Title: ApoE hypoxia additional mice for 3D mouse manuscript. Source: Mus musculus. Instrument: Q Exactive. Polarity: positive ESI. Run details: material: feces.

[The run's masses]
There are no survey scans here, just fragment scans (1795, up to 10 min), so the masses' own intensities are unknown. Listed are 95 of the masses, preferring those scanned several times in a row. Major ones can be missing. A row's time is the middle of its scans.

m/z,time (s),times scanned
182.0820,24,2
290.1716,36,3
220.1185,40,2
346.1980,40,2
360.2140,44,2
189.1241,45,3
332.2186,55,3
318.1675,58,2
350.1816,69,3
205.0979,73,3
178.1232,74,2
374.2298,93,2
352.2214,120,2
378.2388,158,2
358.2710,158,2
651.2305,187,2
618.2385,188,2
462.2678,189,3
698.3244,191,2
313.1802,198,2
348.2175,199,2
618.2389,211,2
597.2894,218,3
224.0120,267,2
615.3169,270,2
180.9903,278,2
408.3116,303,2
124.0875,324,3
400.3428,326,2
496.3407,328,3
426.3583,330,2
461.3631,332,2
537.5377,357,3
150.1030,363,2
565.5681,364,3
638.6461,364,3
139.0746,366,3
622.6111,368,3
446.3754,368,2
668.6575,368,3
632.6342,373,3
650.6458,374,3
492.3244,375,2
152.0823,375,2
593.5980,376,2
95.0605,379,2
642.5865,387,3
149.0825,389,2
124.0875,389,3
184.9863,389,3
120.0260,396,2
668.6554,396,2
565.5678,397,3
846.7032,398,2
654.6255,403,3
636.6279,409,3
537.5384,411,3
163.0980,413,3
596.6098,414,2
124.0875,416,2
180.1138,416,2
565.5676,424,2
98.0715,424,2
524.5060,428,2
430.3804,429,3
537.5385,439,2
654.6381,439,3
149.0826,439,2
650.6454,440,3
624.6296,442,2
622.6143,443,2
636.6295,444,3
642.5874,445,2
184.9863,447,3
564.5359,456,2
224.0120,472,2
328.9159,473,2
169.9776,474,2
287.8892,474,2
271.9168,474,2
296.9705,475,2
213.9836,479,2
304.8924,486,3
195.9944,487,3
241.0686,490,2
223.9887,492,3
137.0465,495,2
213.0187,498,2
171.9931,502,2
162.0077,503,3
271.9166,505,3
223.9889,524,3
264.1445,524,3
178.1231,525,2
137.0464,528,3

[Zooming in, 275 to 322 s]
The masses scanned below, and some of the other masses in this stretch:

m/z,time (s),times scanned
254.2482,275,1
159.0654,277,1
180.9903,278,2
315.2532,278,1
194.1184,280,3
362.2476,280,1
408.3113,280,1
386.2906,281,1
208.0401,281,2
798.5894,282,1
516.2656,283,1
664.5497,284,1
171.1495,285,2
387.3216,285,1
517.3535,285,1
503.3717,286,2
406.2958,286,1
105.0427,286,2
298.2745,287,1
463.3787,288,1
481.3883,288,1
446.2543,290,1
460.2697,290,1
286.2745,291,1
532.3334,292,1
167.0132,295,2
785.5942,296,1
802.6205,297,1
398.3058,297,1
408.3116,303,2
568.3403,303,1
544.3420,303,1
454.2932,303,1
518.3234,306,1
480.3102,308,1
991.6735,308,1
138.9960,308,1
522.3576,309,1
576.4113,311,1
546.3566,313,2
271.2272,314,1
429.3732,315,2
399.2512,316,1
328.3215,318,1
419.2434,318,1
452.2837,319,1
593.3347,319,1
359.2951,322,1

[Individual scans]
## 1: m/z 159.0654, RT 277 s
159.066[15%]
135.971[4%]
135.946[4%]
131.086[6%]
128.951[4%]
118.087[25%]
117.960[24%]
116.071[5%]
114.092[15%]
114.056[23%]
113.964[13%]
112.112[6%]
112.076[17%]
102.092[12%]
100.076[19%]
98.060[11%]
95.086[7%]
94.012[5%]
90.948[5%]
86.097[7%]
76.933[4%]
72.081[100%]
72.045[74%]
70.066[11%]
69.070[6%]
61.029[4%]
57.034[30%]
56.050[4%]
By mass alone: 114.056 C5H8NO2+, 98.060 C5H8NO+, 69.070 C5H9+, 57.034 C3H5O+.

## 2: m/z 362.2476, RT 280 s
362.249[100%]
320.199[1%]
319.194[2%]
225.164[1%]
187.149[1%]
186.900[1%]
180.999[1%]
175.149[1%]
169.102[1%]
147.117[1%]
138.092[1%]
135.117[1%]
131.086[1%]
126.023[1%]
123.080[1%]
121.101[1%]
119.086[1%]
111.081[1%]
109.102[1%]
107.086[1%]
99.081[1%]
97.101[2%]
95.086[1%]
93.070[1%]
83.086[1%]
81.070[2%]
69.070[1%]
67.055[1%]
By mass alone: 169.102 C13H13+, 147.117 C11H15+, 138.092 C8H12NO+, 135.117 C10H15+, 131.086 C10H11+, 121.101 C9H13+, 119.086 C9H11+, 111.081 C7H11O+, 109.102 C8H13+, 107.086 C8H11+, 99.081 C6H11O+, 97.101 C7H13+, 95.086 C7H11+, 93.070 C7H9+, 83.086 C6H11+, 81.070 C6H9+, 69.070 C5H9+, 67.055 C5H7+. Tentative formulas, best first: C25H32NO+ 0.38.

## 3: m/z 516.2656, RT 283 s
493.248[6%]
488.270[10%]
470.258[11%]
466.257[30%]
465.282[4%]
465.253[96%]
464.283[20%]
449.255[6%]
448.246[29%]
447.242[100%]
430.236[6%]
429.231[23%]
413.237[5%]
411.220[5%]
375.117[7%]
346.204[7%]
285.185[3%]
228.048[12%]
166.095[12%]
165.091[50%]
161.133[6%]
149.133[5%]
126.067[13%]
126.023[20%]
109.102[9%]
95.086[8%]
By mass alone: 161.133 C12H17+, 126.067 C5H8N3O+, 109.102 C8H13+, 95.086 C7H11+.

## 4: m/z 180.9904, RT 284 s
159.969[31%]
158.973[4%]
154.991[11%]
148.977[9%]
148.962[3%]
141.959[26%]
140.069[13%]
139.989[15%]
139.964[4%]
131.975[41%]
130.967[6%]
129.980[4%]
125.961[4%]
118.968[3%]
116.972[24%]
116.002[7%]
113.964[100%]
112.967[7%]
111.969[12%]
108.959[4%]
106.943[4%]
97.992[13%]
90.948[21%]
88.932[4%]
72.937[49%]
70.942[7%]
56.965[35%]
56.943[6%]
Likely inorganic or metal-containing ion. Confidence 0.80.

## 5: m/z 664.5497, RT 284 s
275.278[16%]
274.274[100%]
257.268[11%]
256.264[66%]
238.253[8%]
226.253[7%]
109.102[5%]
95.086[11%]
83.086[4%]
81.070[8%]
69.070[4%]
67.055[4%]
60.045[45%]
Ion formula probably C40H74NO6+. Confidence 0.50.
Peak assignments:
  60.045 = C2H6NO+
  67.055 = C5H7+
  69.070 = C5H9+
  81.070 = C6H9+
  83.086 = C6H11+
  95.086 = C7H11+
  109.102 = C8H13+
  226.253 = C15H32N+
  238.253 = C16H32N+
  256.264 = C16H34NO+
  274.274 = C16H36NO2+

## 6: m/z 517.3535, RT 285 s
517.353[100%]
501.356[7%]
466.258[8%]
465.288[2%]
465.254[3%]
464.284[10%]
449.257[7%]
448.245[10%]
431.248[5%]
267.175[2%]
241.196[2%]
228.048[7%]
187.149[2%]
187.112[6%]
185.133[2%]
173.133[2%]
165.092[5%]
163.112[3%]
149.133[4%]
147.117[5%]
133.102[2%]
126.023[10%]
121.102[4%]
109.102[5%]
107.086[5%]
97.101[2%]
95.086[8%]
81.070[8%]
Ion formula probably C31H49O6+. Confidence 0.84.
Peak assignments:
  81.070 = C6H9+
  95.086 = C7H11+
  97.101 = C7H13+
  107.086 = C8H11+
  109.102 = C8H13+
  121.102 = C9H13+
  133.102 = C10H13+
  147.117 = C11H15+
  149.133 = C11H17+
  163.112 = C11H15O+
  165.092 = C10H13O2+
  173.133 = C13H17+
  185.133 = C14H17+
  187.112 = C13H15O+
  187.149 = C14H19+
  241.196 = C18H25+
  267.175 = C19H23O+
  517.353 = C31H49O6+ precursor

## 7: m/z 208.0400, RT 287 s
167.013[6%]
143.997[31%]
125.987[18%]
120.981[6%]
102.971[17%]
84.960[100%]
Probably not a sample metabolite as such: calcium adduct ion, CaC7H10N3O2+. Confidence 0.80.

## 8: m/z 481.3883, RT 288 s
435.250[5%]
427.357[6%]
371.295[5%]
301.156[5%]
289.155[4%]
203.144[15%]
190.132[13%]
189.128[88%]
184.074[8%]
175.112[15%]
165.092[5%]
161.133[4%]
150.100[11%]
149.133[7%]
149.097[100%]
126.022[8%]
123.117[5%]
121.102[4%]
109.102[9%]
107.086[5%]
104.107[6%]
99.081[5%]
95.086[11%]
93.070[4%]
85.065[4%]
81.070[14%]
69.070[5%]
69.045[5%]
By mass alone: 149.133 C11H17+, 149.097 C10H13O+, 123.117 C9H15+, 109.102 C8H13+, 107.086 C8H11+, 104.107 C5H14NO+, 99.081 C6H11O+, 95.086 C7H11+, 81.070 C6H9+, 69.070 C5H9+. Tentative formulas, best first: C29H53O5+ 0.31.

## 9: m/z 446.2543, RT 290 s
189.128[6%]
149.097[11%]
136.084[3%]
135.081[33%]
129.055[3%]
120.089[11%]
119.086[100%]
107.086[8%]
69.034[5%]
Ion C25H36NO6+, likely [M+NH4]+ of C25H32O6; structure open. Confidence 0.88.
Peak assignments:
  69.034 = C4H5O+
  107.086 = C8H11+
  119.086 = C9H11+
  135.081 = C9H11O+
  149.097 = C10H13O+
  189.128 = C13H17O+
Chance of each structure for C25H32O6 [M+NH4]+:
  Cc1ccc(C2OC(C(O)CO)C3OC(c4ccc(C)c(C)c4)OC(C)C3O2)cc1C (0.13)
  Cc1ccc(C2OC3COC(c4ccc(C(C)C)cc4)OC3C(C(O)CO)O2)cc1C (0.09)
  Cc1ccc(C2OCC3OC(c4ccc(C(C)C)cc4)OC(C(O)CO)C3O2)cc1C (0.05)
  not listed (0.73)

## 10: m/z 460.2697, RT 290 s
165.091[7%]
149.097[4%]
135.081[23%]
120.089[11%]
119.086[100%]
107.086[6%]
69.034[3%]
By mass alone: 135.081 C9H11O+, 119.086 C9H11+, 107.086 C8H11+. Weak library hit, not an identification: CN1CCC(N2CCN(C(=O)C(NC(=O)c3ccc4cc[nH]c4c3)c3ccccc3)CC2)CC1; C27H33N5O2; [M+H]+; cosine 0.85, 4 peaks.

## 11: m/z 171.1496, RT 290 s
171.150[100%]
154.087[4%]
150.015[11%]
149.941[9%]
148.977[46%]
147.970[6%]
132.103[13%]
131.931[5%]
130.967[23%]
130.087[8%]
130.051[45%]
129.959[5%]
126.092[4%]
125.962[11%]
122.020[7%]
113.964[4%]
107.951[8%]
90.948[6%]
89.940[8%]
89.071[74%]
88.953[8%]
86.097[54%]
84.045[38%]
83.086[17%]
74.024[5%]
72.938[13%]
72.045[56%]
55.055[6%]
Ion formula C9H19N2O+; adduct and structure open. A better scan would help confirm this. Confidence 0.94.
Peak assignments:
  55.055 = C4H7+
  72.045 = C3H6NO+ loss of C6H13N
  83.086 = C6H11+ loss of C3H8N2O
  84.045 = C4H6NO+ loss of C5H13N
  86.097 = C5H12N+ loss of C4H7NO
  89.071 = C3H9N2O+ loss of C6H10
  126.092 = C7H12NO+ loss of C2H7N
  171.150 = C9H19N2O+ precursor
Chance of each structure for C9H18N2O [M+H]+:
  3-Cyclohexyl-1,1-dimethylurea, CN(C)C(=O)NC1CCCCC1 (0.31)
  not listed (0.69)

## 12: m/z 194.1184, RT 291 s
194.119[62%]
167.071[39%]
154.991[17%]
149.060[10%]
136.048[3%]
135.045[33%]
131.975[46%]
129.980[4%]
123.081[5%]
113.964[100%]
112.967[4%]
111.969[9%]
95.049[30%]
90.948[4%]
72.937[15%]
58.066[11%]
Ion C11H16NO2+, likely [M+H]+ of C11H15NO2; structure open. Much of the strong signal is not assigned to this ion.

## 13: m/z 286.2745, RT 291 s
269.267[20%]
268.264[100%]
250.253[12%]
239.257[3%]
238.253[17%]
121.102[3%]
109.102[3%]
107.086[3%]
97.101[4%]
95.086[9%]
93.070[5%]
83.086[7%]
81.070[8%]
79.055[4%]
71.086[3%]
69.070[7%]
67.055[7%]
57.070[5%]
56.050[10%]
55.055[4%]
Ion C17H36NO2+, likely [M+H]+ of C17H35NO2; structure open. Confidence 0.96. Class: Organooxygen compounds.
Peak assignments:
  55.055 = C4H7+
  56.050 = C3H6N+
  57.070 = C4H9+
  67.055 = C5H7+
  69.070 = C5H9+
  81.070 = C6H9+
  83.086 = C6H11+
  93.070 = C7H9+
  95.086 = C7H11+
  97.101 = C7H13+
  238.253 = C16H32N+ loss of CH4O2
  250.253 = C17H32N+ loss of 2 H2O
  268.264 = C17H34NO+ loss of H2O

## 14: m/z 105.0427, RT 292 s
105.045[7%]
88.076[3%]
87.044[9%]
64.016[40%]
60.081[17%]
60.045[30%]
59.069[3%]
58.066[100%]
Ion formula C4H6N2Na+; adduct and structure open. Another ion of the same compound would help confirm this.

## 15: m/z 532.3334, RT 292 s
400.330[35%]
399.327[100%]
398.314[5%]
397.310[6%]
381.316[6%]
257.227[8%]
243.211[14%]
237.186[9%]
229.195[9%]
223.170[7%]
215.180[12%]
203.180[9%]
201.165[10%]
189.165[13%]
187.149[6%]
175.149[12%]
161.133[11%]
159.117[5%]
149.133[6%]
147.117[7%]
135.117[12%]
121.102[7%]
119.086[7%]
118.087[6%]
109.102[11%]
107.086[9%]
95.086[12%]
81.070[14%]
By mass alone: 161.133 C12H17+, 149.133 C11H17+, 147.117 C11H15+, 135.117 C10H15+, 121.102 C9H13+, 119.086 C9H11+, 118.087 C5H12NO2+, 109.102 C8H13+, 107.086 C8H11+, 95.086 C7H11+, 81.070 C6H9+.

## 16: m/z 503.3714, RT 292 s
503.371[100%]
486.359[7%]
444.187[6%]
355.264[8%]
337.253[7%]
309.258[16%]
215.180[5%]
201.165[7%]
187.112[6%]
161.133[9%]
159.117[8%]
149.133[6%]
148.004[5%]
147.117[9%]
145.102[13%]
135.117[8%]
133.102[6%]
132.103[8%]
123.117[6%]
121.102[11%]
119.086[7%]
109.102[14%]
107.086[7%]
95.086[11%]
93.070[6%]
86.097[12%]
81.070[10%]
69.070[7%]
By mass alone: 161.133 C12H17+, 159.117 C12H15+, 149.133 C11H17+, 147.117 C11H15+, 145.102 C11H13+, 135.117 C10H15+, 133.102 C10H13+, 132.103 C6H14NO2+, 123.117 C9H15+, 121.102 C9H13+, 119.086 C9H11+, 109.102 C8H13+, 107.086 C8H11+, 95.086 C7H11+, 93.070 C7H9+, 86.097 C5H12N+, 81.070 C6H9+, 69.070 C5H9+. Often a marker: 86.097 (leucine or isoleucine immonium); isomers are possible.

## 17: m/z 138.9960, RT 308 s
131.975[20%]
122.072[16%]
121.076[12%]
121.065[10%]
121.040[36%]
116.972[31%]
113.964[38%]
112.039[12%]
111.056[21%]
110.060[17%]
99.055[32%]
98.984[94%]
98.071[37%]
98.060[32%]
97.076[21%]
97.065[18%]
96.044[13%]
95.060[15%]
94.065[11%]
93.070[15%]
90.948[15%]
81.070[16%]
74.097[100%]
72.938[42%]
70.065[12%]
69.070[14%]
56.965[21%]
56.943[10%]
No confident match or formula.

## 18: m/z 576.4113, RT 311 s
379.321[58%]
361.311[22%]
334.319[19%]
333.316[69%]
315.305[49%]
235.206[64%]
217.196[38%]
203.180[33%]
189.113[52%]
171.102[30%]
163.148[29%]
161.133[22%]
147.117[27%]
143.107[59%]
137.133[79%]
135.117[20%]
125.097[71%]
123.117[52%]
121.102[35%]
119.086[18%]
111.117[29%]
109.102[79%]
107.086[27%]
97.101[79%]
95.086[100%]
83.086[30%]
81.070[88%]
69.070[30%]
Ion formula probably C30H58NO9+. Confidence 0.70.
Peak assignments:
  69.070 = C5H9+
  81.070 = C6H9+
  83.086 = C6H11+
  95.086 = C7H11+
  97.101 = C7H13+
  107.086 = C8H11+
  109.102 = C8H13+
  111.117 = C8H15+
  119.086 = C9H11+
  121.102 = C9H13+
  123.117 = C9H15+
  125.097 = C8H13O+
  135.117 = C10H15+
  137.133 = C10H17+
  143.107 = C8H15O2+
  147.117 = C11H15+
  161.133 = C12H17+
  163.148 = C12H19+
  171.102 = C9H15O3+
  189.113 = C9H17O4+
  203.180 = C15H23+
  217.196 = C16H25+
  235.206 = C16H27O+
  315.305 = C23H39+
  333.316 = C23H41O+
  379.321 = C24H43O3+

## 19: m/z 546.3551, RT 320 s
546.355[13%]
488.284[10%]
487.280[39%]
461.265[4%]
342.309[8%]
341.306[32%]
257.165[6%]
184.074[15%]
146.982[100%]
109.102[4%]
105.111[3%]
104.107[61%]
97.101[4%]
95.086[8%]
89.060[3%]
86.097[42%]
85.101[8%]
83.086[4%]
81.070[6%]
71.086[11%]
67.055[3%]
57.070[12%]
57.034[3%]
Ion C26H54NNaO7P+, likely [M+Na]+ of C26H54NO7P; structure open. Confidence 0.98. Class: Glycerophospholipids.
Peak assignments:
  57.070 = C4H9+
  71.086 = C5H11+
  81.070 = C6H9+
  83.086 = C6H11+
  85.101 = C6H13+
  86.097 = C5H12N+
  95.086 = C7H11+
  104.107 = C5H14NO+
  109.102 = C8H13+
  146.982 = C2H5NaO4P+
  341.306 = C21H41O3+
  487.280 = C23H45NaO7P+ loss of C3H9N
  546.355 = C26H54NNaO7P+ precursor

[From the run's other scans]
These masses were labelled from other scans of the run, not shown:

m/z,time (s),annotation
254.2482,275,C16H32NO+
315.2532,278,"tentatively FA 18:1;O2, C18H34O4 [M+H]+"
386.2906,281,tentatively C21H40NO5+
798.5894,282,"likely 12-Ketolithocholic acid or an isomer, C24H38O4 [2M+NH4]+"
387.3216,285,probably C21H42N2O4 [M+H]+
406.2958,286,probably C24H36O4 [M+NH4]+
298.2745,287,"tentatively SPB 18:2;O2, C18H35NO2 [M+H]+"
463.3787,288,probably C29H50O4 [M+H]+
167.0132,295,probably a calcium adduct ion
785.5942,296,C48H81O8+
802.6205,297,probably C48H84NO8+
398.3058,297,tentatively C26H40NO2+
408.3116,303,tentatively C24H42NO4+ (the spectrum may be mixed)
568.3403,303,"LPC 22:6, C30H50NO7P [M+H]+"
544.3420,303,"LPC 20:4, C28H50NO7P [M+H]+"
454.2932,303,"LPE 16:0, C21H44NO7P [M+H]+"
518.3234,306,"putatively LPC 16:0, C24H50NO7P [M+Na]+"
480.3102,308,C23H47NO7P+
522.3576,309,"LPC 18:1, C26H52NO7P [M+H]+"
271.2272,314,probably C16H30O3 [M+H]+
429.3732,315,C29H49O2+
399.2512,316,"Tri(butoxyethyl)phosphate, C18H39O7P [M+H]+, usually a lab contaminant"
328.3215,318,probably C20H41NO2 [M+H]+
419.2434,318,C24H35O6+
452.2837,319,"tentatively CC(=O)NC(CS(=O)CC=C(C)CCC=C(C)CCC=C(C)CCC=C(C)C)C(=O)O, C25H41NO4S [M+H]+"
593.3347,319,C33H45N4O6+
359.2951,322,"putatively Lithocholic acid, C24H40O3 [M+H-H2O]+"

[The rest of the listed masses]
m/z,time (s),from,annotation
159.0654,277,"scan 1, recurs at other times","unknown (perhaps background, or a peak's tail)"
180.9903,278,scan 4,probably an inorganic or metal-containing ion
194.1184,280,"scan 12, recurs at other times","probably C11H15NO2 [M+H]+ (the spectrum may be mixed) (perhaps background, or a peak's tail)"
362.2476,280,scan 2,unknown
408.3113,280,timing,probably [M+NH4]+ of the molecule that gives 798.5894 (likely 12-Ketolithocholic acid or an isomer)
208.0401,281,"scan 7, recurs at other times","probably a calcium adduct ion (perhaps background, or a peak's tail)"
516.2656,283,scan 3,unknown
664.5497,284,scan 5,tentatively C40H74NO6+
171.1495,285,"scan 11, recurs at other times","probably C9H19N2O+ (perhaps background, or a peak's tail)"
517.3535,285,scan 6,tentatively C31H49O6+
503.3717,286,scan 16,unknown
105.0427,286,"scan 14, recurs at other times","probably C4H6N2Na+ (perhaps background, or a peak's tail)"
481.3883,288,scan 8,unknown
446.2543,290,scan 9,probably C25H32O6 [M+NH4]+
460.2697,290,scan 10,unknown
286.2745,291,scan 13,probably C17H35NO2 [M+H]+
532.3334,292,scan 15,unknown
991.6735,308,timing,probably [2M+H]+ of the molecule that gives 518.3234 (putatively LPC 16:0)
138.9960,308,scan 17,unknown
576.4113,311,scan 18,tentatively C30H58NO9+
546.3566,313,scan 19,probably C26H54NO7P [M+Na]+

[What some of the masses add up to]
- At 282 s, 2 masses probably come from one molecule, likely 12-Ketolithocholic acid or an isomer (C24H38O4): 798.5894 [2M+NH4]+ and 408.3113 [M+NH4]+.
- At 306 s, 2 masses probably come from one molecule, putatively LPC 16:0 (C24H50NO7P): 518.3234 [M+Na]+ and 991.6735 [2M+H]+.